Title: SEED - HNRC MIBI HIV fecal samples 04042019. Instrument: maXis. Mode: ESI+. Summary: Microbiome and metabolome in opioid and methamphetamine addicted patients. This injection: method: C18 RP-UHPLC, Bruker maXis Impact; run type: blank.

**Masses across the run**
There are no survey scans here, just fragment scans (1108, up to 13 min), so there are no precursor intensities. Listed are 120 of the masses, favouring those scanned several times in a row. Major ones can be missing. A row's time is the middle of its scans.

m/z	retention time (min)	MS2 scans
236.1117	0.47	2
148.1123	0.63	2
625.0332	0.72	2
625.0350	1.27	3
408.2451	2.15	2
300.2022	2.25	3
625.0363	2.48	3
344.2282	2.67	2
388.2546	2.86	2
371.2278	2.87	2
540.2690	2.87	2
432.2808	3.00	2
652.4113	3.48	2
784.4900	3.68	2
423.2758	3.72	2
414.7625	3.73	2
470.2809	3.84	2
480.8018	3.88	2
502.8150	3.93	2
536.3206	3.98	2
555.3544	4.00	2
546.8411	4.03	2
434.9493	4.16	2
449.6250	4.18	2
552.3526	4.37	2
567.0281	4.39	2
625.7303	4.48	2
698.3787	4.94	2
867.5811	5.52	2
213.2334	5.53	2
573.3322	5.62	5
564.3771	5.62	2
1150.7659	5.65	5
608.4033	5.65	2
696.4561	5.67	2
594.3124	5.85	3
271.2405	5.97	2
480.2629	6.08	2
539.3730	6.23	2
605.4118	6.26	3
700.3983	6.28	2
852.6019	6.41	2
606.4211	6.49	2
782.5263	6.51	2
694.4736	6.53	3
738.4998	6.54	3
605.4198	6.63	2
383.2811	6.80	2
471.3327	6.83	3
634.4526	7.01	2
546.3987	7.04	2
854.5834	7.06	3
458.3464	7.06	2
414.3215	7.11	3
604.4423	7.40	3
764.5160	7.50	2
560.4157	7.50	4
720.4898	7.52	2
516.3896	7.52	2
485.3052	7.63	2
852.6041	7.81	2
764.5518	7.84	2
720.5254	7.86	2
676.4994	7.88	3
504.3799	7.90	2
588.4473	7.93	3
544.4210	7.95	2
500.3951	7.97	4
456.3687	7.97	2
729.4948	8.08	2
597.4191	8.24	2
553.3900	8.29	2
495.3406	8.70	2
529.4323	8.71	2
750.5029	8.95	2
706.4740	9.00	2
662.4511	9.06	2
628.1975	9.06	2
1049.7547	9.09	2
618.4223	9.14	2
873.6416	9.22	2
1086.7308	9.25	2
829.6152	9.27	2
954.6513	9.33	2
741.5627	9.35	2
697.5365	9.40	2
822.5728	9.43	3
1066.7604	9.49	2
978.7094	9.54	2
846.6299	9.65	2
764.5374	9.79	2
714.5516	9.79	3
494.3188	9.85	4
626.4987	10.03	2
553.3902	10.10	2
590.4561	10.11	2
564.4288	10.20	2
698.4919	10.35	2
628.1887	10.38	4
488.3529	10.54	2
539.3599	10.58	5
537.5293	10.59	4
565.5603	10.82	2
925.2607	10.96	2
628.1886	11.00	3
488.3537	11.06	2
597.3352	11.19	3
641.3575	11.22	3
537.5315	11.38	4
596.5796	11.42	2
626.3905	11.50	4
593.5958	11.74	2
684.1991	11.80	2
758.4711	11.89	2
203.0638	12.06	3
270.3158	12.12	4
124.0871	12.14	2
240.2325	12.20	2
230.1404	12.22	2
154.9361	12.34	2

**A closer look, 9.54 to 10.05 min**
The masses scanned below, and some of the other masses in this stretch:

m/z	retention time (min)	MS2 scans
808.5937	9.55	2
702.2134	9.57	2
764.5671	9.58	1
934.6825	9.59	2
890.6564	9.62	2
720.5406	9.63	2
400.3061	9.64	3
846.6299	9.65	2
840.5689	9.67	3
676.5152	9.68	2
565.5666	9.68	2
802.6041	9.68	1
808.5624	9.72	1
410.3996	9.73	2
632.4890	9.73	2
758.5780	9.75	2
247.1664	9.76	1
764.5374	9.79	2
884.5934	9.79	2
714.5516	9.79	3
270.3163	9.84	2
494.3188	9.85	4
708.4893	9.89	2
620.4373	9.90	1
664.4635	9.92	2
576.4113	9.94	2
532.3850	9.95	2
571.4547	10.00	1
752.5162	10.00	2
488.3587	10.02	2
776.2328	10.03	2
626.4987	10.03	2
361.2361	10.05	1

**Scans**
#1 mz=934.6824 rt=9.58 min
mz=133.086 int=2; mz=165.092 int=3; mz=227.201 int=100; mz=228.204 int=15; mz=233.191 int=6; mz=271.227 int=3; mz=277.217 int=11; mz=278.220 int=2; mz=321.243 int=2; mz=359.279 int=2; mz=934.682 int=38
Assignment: [M+NH4]+ of C50H92O14; a weak lead is CCCCCCCCCCCC(=O)OCCOCCOCCOCCOCCOCCOCCOCCOCCOCCOCCOCCOc1ccc(CCCCCCCC)cc1 or something close to it. Class: Benzene and substituted derivatives.
Fragment ions:
  227.201: C14H27O2+
  277.217: C18H29O2+
  934.682: C50H96NO14+ precursor

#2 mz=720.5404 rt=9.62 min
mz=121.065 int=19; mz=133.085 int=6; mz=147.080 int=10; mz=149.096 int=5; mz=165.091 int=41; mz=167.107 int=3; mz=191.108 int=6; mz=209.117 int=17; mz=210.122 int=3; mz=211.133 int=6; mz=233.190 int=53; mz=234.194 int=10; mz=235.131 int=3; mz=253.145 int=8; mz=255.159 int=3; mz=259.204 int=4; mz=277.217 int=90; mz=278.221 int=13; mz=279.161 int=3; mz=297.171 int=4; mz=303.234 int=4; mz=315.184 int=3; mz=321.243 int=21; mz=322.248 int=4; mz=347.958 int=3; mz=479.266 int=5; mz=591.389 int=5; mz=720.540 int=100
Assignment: C42H74NO8+; most likely C42H70O8 as [M+NH4]+. No structure assigned.
Ranked candidates for C42H70O8 [M+NH4]+:
  CC(C)(C)CC(C)(C)c1ccc(OCCOCCOCCOCCOCCOCCOCCOc2ccc(C(C)(C)CC(C)(C)C)cc2)cc1 (in silico) (0.08)
  CCCCCCCCc1ccc(OCCOCCOCCOCCOCCOCCOCCOc2ccc(CCCCCCCC)cc2)cc1 (0.07)
  other (0.85)
Fragment ions:
  121.065: C8H9O+
  149.096: C10H13O+
  191.108: C12H15O2+
  209.117: C12H17O3+
  211.133: C12H19O3+
  253.145: C14H21O4+
  259.204: C18H27O+
  277.217: C18H29O2+
  297.171: C16H25O5+
  303.234: C20H31O2+
  321.243: C20H33O3+
  479.266: C26H39O8+
  591.389: C34H55O8+ loss of C8H19N
  720.540: C42H74NO8+ precursor

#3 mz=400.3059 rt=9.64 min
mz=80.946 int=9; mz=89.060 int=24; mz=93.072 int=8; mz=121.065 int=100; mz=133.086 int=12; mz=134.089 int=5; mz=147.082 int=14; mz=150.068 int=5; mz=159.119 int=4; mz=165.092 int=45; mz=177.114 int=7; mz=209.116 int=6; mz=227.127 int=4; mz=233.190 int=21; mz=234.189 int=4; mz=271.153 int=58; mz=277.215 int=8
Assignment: C22H42NO5+; most likely C22H38O5 as [M+NH4]+. No structure assigned.
Ranked candidates for C22H38O5 [M+NH4]+:
  Triton X-45(n=4), CC(C)(C)CC(C)(C)c1ccc(OCCOCCOCCOCCO)cc1 (0.24)
  other (0.76)
Fragment ions:
  121.065: C8H9O+
  159.119: C12H15+
  209.116: C12H17O3+
  227.127: C12H19O4+ loss of C10H23NO
  271.153: C14H23O5+ loss of C8H19N

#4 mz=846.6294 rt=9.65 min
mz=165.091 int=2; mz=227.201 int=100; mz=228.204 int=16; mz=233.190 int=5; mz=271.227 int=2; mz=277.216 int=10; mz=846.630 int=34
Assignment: Likely CCCCCCCCCCCC(=O)OCCOCCOCCOCCOCCOCCOCCOCCOCCOCCOc1ccc(CCCCCCCC)cc1 or a close isomer (C46H84O12, [M+NH4]+). Class: Benzene and substituted derivatives.
Fragment ions:
  227.201: C14H27O2+
  277.216: C18H29O2+
  846.630: C46H88NO12+ precursor

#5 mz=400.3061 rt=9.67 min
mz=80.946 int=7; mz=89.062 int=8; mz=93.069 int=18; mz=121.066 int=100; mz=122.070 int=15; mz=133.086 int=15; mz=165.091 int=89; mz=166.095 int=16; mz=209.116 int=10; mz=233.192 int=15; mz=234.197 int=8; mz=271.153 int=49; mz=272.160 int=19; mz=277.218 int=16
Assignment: C22H42NO5+; most likely C22H38O5 as [M+NH4]+. No structure assigned.
Ranked candidates for C22H38O5 [M+NH4]+:
  Triton X-45(n=4), CC(C)(C)CC(C)(C)c1ccc(OCCOCCOCCOCCO)cc1 (0.24)
  other (0.76)
Fragment ions:
  93.069: C7H9+
  121.066: C8H9O+
  209.116: C12H17O3+
  271.153: C14H23O5+ loss of C8H19N

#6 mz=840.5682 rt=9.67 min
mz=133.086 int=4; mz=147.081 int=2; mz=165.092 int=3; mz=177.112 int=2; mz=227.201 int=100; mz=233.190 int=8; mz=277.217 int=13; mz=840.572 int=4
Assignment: C42H82NO15+; most likely C42H78O15 as [M+NH4]+. No structure assigned. This scan alone may not settle the call.
Ranked candidates for C42H78O15 [M+NH4]+:
  Triton X-100.14, CC(C)(C)CC(C)(C)c1ccc(OCCOCCOCCOCCOCCOCCOCCOCCOCCOCCOCCOCCOCCOCCO)cc1 (0.30)
  CCCCCCCCc1ccc(OCCOCCOCCOCCOCCOCCOCCOCCOCCOCCOCCOCCOCCOCCO)cc1 (0.09)
  other (0.61)
Fragment ions:
  227.201: C14H27O2+
  277.217: C18H29O2+
  840.572: C42H82NO15+ precursor

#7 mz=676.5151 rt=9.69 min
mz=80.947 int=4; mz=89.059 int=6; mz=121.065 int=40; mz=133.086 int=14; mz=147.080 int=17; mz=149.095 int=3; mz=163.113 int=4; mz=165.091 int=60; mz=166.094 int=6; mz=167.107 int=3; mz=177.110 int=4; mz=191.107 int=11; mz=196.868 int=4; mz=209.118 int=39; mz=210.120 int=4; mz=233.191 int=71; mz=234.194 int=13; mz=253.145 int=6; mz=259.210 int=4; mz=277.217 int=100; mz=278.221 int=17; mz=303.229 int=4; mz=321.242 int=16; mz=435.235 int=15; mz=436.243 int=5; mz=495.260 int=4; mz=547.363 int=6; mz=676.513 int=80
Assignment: C40H70NO7+; most likely C40H66O7 as [M+NH4]+. No structure assigned.
Ranked candidates for C40H66O7 [M+NH4]+:
  CCCCCCCCc1ccc(OCCOCCOCCOCCOCCOCCOc2ccc(CCCCCCCC)cc2)cc1 (0.08)
  CC(C)(C)CC(C)(C)c1ccc(OCCOCCOCCOCCOCCOCCOc2ccc(C(C)(C)CC(C)(C)C)cc2)cc1 (in silico) (0.06)
  other (0.86)
Fragment ions:
  121.065: C8H9O+
  191.107: C12H15O2+
  209.118: C12H17O3+
  253.145: C14H21O4+
  277.217: C18H29O2+
  321.242: C20H33O3+
  435.235: C24H35O7+
  547.363: C32H51O7+ loss of C8H19N
  676.513: C40H70NO7+ precursor

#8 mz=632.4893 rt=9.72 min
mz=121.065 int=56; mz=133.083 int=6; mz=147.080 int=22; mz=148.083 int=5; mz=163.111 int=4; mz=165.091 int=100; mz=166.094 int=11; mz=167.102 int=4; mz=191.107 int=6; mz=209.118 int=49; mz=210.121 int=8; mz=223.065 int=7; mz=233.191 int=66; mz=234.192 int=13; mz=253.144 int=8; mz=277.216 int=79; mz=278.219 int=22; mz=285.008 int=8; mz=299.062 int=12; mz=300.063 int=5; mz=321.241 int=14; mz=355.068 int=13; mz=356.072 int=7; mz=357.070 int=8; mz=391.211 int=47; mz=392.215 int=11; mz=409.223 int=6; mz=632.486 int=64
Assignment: C38H66NO6+; most likely C38H62O6 as [M+NH4]+. No structure assigned.
Ranked candidates for C38H62O6 [M+NH4]+:
  CC(C)(C)CC(C)(C)c1ccc(OCCOCCOCCOCCOCCOc2ccc(C(C)(C)CC(C)(C)C)cc2)cc1 (in silico) (0.08)
  CCCCCCCCc1ccc(OCCOCCOCCOCCOCCOc2ccc(CCCCCCCC)cc2)cc1 (0.06)
  other (0.86)
Fragment ions:
  121.065: C8H9O+
  163.111: C11H15O+
  191.107: C12H15O2+
  209.118: C12H17O3+
  253.144: C14H21O4+
  277.216: C18H29O2+
  321.241: C20H33O3+
  391.211: C22H31O6+
  632.486: C38H66NO6+ precursor

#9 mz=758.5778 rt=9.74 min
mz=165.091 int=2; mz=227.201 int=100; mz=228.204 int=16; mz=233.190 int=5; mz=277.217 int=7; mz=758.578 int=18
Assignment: Likely CCCCCCCCCCCC(=O)OCCOCCOCCOCCOCCOCCOCCOCCOc1ccc(CCCCCCCC)cc1 or a close isomer (C42H76O10, [M+NH4]+). Class: Benzene and substituted derivatives.
Fragment ions:
  227.201: C14H27O2+
  277.217: C18H29O2+
  758.578: C42H80NO10+ precursor

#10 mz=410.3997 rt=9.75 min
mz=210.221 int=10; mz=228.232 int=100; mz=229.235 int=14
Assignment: Composition C26H52NO2+; not identified further. Class: Fatty Acyls.
Fragment ions:
  210.221: C14H28N+
  228.232: C14H30NO+ loss of C12H22O

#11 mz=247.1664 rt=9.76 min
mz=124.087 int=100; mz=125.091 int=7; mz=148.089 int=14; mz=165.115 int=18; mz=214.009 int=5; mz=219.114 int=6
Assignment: Best ion formula, uncertain: C12H19N6+.
Fragment ions:
  124.087: C6H10N3+ loss of C6H9N3
  165.115: C8H13N4+ loss of C4H6N2

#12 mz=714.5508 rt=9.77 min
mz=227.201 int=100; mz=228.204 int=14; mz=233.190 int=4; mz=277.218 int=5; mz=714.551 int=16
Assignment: Likely CCCCCCCCCCCC(=O)OCCOCCOCCOCCOCCOCCOCCOc1ccc(CCCCCCCC)cc1 or a close isomer (C40H72O9, [M+NH4]+). Class: Benzene and substituted derivatives.
Fragment ions:
  227.201: C14H27O2+
  277.218: C18H29O2+
  714.551: C40H76NO9+ precursor

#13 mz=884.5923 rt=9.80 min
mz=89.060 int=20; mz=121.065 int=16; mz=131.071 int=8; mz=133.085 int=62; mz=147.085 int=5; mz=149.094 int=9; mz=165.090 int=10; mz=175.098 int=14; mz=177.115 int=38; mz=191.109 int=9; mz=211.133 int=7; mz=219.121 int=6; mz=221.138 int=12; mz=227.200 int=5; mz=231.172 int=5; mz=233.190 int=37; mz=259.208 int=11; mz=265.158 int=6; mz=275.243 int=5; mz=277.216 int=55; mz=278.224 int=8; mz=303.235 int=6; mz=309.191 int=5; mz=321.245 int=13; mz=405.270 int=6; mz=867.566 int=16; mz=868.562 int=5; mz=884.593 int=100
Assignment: Best ion formula, uncertain: C44H86NO16+.
Fragment ions:
  89.060: C4H9O2+
  121.065: C8H9O+
  191.109: C12H15O2+
  211.133: C12H19O3+
  227.200: C14H27O2+
  259.208: C18H27O+
  265.158: C19H21O+
  277.216: C18H29O2+
  303.235: C20H31O2+
  309.191: C14H29O7+
  867.566: C44H83O16+ loss of NH3
  868.562: C43H82NO16+ loss of CH4
  884.593: C44H86NO16+ precursor

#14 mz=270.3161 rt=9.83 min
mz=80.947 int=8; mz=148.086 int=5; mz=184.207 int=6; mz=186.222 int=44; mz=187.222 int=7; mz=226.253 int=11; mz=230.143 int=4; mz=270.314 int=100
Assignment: Composition C18H40N+; not identified further. Class: Organonitrogen compounds.
Fragment ions:
  184.207: C12H26N+ loss of C6H14
  186.222: C12H28N+ loss of C6H12
  226.253: C15H32N+ loss of C3H8
  270.314: C18H40N+ precursor

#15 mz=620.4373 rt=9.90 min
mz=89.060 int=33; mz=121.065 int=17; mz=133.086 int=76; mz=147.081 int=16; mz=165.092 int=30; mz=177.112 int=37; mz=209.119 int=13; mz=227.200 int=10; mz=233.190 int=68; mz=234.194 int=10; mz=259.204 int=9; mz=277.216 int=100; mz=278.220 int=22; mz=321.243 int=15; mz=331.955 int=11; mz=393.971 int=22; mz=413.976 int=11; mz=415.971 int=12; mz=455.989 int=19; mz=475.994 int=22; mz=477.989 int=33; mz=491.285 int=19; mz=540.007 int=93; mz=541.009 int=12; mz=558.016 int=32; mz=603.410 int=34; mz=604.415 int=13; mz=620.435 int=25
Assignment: [M+NH4]+ of C32H58O10; a weak lead is CCCCCCCCc1ccc(OCCOCCOCCOCCOCCOCCOCCOCCOCCO)cc1 or something close to it. Class: Benzene and substituted derivatives.
Fragment ions:
  89.060: C4H9O2+
  121.065: C8H9O+
  209.119: C12H17O3+
  227.200: C14H27O2+
  259.204: C18H27O+
  277.216: C18H29O2+
  321.243: C20H33O3+
  491.285: C24H43O10+ loss of C8H19N
  603.410: C32H59O10+ loss of NH3
  620.435: C32H62NO10+ precursor

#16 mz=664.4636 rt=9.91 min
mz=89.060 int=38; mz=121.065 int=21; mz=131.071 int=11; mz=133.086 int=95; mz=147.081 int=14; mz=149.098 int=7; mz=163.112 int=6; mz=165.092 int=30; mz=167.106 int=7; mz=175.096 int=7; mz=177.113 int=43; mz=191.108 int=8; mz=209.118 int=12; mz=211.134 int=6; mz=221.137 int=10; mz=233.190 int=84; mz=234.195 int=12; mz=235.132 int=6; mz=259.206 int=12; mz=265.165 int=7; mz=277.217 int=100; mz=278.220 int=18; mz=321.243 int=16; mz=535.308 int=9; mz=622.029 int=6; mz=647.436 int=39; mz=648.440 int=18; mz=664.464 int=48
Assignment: C34H66NO11+; most likely C34H62O11 as [M+NH4]+. No structure assigned.
Ranked candidates for C34H62O11 [M+NH4]+:
  Oxtoxynol-10, CC(C)(C)CC(C)(C)c1ccc(OCCOCCOCCOCCOCCOCCOCCOCCOCCOCCO)cc1 (0.47)
  CCCCCCCCc1ccc(OCCOCCOCCOCCOCCOCCOCCOCCOCCOCCO)cc1 (0.09)
  CCCCCC(C)(C)c1ccc(OCCOCCOCCOCCOCCOCCOCCOCCOCCOCCO)cc1 (0.03)
  other (0.41)
Fragment ions:
  89.060: C4H9O2+
  121.065: C8H9O+
  163.112: C11H15O+
  167.106: C10H15O2+
  191.108: C12H15O2+
  209.118: C12H17O3+
  211.134: C12H19O3+
  235.132: C14H19O3+
  259.206: C18H27O+
  265.165: C12H25O6+
  277.217: C18H29O2+
  321.243: C20H33O3+
  647.436: C34H63O11+ loss of NH3
  664.464: C34H66NO11+ precursor

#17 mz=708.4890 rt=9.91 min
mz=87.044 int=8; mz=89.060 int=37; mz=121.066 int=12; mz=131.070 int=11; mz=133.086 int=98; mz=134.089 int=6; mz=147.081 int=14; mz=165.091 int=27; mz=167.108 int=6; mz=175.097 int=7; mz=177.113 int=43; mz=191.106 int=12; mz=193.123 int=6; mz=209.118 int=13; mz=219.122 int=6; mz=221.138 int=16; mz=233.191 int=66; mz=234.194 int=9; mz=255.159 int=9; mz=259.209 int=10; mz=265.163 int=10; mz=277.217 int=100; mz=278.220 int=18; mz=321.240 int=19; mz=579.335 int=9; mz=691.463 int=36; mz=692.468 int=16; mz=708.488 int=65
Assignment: [M+NH4]+ of C36H66O12; a weak lead is Octoxynol-11, CC(C)(C)CC(C)(C)c1ccc(OCCOCCOCCOCCOCCOCCOCCOCCOCCOCCOCCO)cc1 or something close to it.
Ranked candidates for C36H66O12 [M+NH4]+:
  Octoxynol-11, CC(C)(C)CC(C)(C)c1ccc(OCCOCCOCCOCCOCCOCCOCCOCCOCCOCCOCCO)cc1 (0.31)
  CCCCCCCCc1ccc(OCCOCCOCCOCCOCCOCCOCCOCCOCCOCCOCCO)cc1 (0.11)
  other (0.58)
Fragment ions:
  87.044: C4H7O2+
  89.060: C4H9O2+
  121.066: C8H9O+
  167.108: C10H15O2+
  191.106: C12H15O2+
  193.123: C12H17O2+
  209.118: C12H17O3+
  219.122: C10H19O5+
  255.159: C14H23O4+
  277.217: C18H29O2+
  579.335: C28H51O12+ loss of C8H19N
  691.463: C36H67O12+ loss of NH3
  708.488: C36H70NO12+ precursor

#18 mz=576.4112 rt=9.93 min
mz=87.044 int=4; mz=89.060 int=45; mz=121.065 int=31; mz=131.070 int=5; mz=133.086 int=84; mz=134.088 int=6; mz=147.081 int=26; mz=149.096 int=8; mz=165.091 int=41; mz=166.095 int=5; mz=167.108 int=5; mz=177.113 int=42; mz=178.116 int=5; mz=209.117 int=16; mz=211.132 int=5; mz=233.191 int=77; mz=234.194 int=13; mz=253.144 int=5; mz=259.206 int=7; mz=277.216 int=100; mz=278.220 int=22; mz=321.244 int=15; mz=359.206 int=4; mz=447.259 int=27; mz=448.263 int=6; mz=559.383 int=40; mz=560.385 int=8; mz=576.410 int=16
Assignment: [M+NH4]+ of C30H54O9; a weak lead is Anapoe-X-114, CC(C)(C)CC(C)(C)c1ccc(OCCOCCOCCOCCOCCOCCOCCOCCO)cc1 or something close to it.
Ranked candidates for C30H54O9 [M+NH4]+:
  Anapoe-X-114, CC(C)(C)CC(C)(C)c1ccc(OCCOCCOCCOCCOCCOCCOCCOCCO)cc1 (0.32)
  CCCCCCCCc1ccc(OCCOCCOCCOCCOCCOCCOCCOCCO)cc1 (0.11)
  other (0.57)
Fragment ions:
  87.044: C4H7O2+
  89.060: C4H9O2+
  121.065: C8H9O+
  149.096: C10H13O+
  167.108: C10H15O2+
  209.117: C12H17O3+
  211.132: C12H19O3+
  253.144: C14H21O4+
  259.206: C18H27O+
  277.216: C18H29O2+
  359.206: C18H31O7+
  447.259: C22H39O9+ loss of C8H19N
  559.383: C30H55O9+ loss of NH3
  576.410: C30H58NO9+ precursor

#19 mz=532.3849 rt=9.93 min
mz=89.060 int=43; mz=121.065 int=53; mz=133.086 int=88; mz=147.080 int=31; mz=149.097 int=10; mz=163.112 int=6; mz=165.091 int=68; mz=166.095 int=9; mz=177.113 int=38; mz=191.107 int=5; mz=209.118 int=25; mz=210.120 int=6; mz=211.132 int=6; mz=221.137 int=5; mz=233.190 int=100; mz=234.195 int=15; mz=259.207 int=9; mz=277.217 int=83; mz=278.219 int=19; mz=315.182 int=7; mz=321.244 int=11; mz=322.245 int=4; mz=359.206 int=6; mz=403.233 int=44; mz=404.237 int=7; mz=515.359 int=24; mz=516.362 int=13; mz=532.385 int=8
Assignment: Likely CC(C)(C)CC(C)(C)c1ccc(OCCOCCOCCOCCOCCOCCOCCO)cc1 (C28H50O8, [M+NH4]+). Class: Benzene and substituted derivatives.
Ranked candidates for C28H50O8 [M+NH4]+:
  CC(C)(C)CC(C)(C)c1ccc(OCCOCCOCCOCCOCCOCCOCCO)cc1 (0.76)
  other (0.24)
Fragment ions:
  121.065: C8H9O+
  149.097: C10H13O+
  163.112: C11H15O+
  191.107: C12H15O2+
  209.118: C12H17O3+
  211.132: C12H19O3+
  259.207: C18H27O+
  277.217: C18H29O2+ (*CCOCCOc1ccc(C(C)(C)CC(C)(C)C)cc1)
  315.182: C16H27O6+
  359.206: C18H31O7+ loss of C10H23NO
  403.233: C20H35O8+ (*c1ccc(OCCOCCOCCOCCOCCOCCOCCO)cc1)
  515.359: C28H51O8+ loss of NH3
  532.385: C28H54NO8+ precursor

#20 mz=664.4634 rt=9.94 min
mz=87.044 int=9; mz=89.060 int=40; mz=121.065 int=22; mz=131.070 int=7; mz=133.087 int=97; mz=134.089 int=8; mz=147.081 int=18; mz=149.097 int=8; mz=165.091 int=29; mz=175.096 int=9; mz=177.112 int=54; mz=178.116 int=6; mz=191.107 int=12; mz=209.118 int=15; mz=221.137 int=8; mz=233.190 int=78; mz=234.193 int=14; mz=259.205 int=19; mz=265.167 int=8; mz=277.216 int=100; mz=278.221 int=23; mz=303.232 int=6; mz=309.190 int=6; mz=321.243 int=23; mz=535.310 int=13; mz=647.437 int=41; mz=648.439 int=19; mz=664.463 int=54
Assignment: C34H66NO11+; most likely C34H62O11 as [M+NH4]+. No structure assigned.
Ranked candidates for C34H62O11 [M+NH4]+:
  Oxtoxynol-10, CC(C)(C)CC(C)(C)c1ccc(OCCOCCOCCOCCOCCOCCOCCOCCOCCOCCO)cc1 (0.47)
  CCCCCCCCc1ccc(OCCOCCOCCOCCOCCOCCOCCOCCOCCOCCO)cc1 (0.09)
  CCCCCC(C)(C)c1ccc(OCCOCCOCCOCCOCCOCCOCCOCCOCCOCCO)cc1 (0.03)
  other (0.41)
Fragment ions:
  87.044: C4H7O2+
  89.060: C4H9O2+
  121.065: C8H9O+
  149.097: C10H13O+
  191.107: C12H15O2+
  209.118: C12H17O3+
  259.205: C18H27O+
  265.167: C12H25O6+
  277.216: C18H29O2+
  303.232: C20H31O2+
  309.190: C14H29O7+
  321.243: C20H33O3+
  535.310: C26H47O11+ loss of C8H19N
  647.437: C34H63O11+ loss of NH3
  664.463: C34H66NO11+ precursor

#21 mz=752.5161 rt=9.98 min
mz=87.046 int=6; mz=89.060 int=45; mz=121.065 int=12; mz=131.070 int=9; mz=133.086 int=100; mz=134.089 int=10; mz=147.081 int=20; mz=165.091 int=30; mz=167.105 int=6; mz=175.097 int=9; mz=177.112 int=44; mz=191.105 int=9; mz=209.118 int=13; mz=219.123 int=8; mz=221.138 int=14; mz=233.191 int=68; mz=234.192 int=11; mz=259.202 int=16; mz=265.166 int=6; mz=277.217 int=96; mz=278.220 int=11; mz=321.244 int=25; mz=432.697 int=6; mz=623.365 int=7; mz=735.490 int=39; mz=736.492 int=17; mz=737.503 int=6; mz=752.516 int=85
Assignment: [M+NH4]+ of C38H70O13; a weak lead is CC(C)(C)CC(C)(C)c1ccc(OCCOCCOCCOCCOCCOCCOCCOCCOCCOCCOCCOCCO)cc1 or something close to it.
Ranked candidates for C38H70O13 [M+NH4]+:
  CC(C)(C)CC(C)(C)c1ccc(OCCOCCOCCOCCOCCOCCOCCOCCOCCOCCOCCOCCO)cc1 (0.30)
  CCCCCCCCc1ccc(OCCOCCOCCOCCOCCOCCOCCOCCOCCOCCOCCOCCO)cc1 (0.12)
  other (0.58)
Fragment ions:
  87.046: C4H7O2+
  89.060: C4H9O2+
  121.065: C8H9O+
  209.118: C12H17O3+
  219.123: C10H19O5+
  265.166: C12H25O6+
  277.217: C18H29O2+
  321.244: C20H33O3+
  623.365: C30H55O13+ loss of C8H19N
  735.490: C38H71O13+ loss of NH3
  752.516: C38H74NO13+ precursor

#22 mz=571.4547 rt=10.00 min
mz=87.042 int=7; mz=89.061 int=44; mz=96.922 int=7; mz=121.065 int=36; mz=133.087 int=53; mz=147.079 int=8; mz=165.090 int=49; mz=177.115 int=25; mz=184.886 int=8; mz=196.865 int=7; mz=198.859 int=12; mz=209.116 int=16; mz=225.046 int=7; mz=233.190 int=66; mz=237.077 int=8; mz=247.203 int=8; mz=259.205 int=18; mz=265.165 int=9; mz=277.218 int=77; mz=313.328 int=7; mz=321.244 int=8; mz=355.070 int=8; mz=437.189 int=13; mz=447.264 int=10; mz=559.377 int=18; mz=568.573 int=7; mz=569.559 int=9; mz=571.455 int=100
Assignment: Low-mass fragments fit 89.061 C4H9O2+. Commonly read as 89.061 (polyethylene glycol unit), though other structures fit. Candidate ion formulas, none certain: C31H64NaO7+, score 0.14. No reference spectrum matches.

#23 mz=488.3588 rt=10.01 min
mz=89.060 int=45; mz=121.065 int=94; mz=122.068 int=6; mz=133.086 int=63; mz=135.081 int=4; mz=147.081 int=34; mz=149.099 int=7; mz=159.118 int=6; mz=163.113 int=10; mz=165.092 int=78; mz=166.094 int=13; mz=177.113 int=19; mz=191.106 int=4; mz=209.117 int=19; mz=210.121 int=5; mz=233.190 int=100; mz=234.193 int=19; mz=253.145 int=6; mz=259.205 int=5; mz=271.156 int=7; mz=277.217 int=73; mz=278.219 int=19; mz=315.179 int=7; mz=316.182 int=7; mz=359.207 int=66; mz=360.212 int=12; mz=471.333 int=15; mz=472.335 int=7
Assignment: [M+NH4]+ of C26H46O7; a weak lead is CC(C)(C)CC(C)(C)c1ccc(OCCOCCOCCOCCOCCOCCO)cc1 or something close to it. Class: Benzene and substituted derivatives.
Ranked candidates for C26H46O7 [M+NH4]+:
  CC(C)(C)CC(C)(C)c1ccc(OCCOCCOCCOCCOCCOCCO)cc1 (0.40)
  other (0.60)
Fragment ions:
  121.065: C8H9O+
  135.081: C9H11O+
  159.118: C12H15+
  163.113: C11H15O+
  191.106: C12H15O2+
  209.117: C12H17O3+
  253.145: C14H21O4+
  259.205: C18H27O+
  271.156: C14H23O5+
  315.179: C16H27O6+ loss of C10H23NO
  359.207: C18H31O7+ loss of C8H19N
  471.333: C26H47O7+ loss of NH3

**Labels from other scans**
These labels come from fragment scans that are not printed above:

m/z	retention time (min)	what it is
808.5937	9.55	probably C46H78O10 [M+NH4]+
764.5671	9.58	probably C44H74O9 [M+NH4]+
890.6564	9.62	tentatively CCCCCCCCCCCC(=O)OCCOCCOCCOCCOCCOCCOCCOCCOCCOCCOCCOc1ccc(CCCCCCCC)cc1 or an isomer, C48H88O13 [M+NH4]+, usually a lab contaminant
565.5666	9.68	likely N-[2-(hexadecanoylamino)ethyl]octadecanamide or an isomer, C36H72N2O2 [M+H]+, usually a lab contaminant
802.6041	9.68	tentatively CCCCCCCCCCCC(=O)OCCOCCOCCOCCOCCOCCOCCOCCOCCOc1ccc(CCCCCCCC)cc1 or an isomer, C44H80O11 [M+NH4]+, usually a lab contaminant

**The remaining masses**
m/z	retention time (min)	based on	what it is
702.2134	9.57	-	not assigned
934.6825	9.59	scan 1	tentatively CCCCCCCCCCCC(=O)OCCOCCOCCOCCOCCOCCOCCOCCOCCOCCOCCOCCOc1ccc(CCCCCCCC)cc1 or an isomer, C50H92O14 [M+NH4]+, usually a lab contaminant
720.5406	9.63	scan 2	probably C42H70O8 [M+NH4]+
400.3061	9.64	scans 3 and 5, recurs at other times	probably C22H38O5 [M+NH4]+ (perhaps background, or a peak's tail)
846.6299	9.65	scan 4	likely CCCCCCCCCCCC(=O)OCCOCCOCCOCCOCCOCCOCCOCCOCCOCCOc1ccc(CCCCCCCC)cc1 or an isomer, C46H84O12 [M+NH4]+, usually a lab contaminant
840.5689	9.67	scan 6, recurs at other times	probably C42H78O15 [M+NH4]+ (perhaps background, or a peak's tail)
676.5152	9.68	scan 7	probably C40H66O7 [M+NH4]+
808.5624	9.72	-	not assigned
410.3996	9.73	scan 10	C26H52NO2+
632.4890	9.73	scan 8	probably C38H62O6 [M+NH4]+
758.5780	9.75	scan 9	likely CCCCCCCCCCCC(=O)OCCOCCOCCOCCOCCOCCOCCOCCOc1ccc(CCCCCCCC)cc1 or an isomer, C42H76O10 [M+NH4]+, usually a lab contaminant
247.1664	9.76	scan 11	tentatively C12H19N6+
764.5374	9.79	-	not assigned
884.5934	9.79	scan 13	tentatively C44H86NO16+
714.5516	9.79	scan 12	likely CCCCCCCCCCCC(=O)OCCOCCOCCOCCOCCOCCOCCOc1ccc(CCCCCCCC)cc1 or an isomer, C40H72O9 [M+NH4]+, usually a lab contaminant
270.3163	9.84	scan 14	C18H40N+
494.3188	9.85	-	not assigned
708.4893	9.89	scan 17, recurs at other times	tentatively Octoxynol-11 or an isomer, C36H66O12 [M+NH4]+, usually a lab contaminant (perhaps background, or a peak's tail)
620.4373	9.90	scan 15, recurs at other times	tentatively CCCCCCCCc1ccc(OCCOCCOCCOCCOCCOCCOCCOCCOCCO)cc1 or an isomer, C32H58O10 [M+NH4]+, usually a lab contaminant (perhaps background, or a peak's tail)
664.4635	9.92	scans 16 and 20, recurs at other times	probably C34H62O11 [M+NH4]+ (perhaps background, or a peak's tail)
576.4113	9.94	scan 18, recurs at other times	tentatively Anapoe-X-114 or an isomer, C30H54O9 [M+NH4]+, usually a lab contaminant (perhaps background, or a peak's tail)
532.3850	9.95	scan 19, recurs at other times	likely CC(C)(C)CC(C)(C)c1ccc(OCCOCCOCCOCCOCCOCCOCCO)cc1, C28H50O8 [M+NH4]+, usually a lab contaminant (perhaps background, or a peak's tail)
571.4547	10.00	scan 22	not assigned
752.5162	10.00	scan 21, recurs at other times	tentatively CC(C)(C)CC(C)(C)c1ccc(OCCOCCOCCOCCOCCOCCOCCOCCOCCOCCOCCOCCO)cc1 or an isomer, C38H70O13 [M+NH4]+, usually a lab contaminant (perhaps background, or a peak's tail)
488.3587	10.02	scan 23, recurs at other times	tentatively CC(C)(C)CC(C)(C)c1ccc(OCCOCCOCCOCCOCCOCCO)cc1 or an isomer, C26H46O7 [M+NH4]+, usually a lab contaminant (perhaps background, or a peak's tail)
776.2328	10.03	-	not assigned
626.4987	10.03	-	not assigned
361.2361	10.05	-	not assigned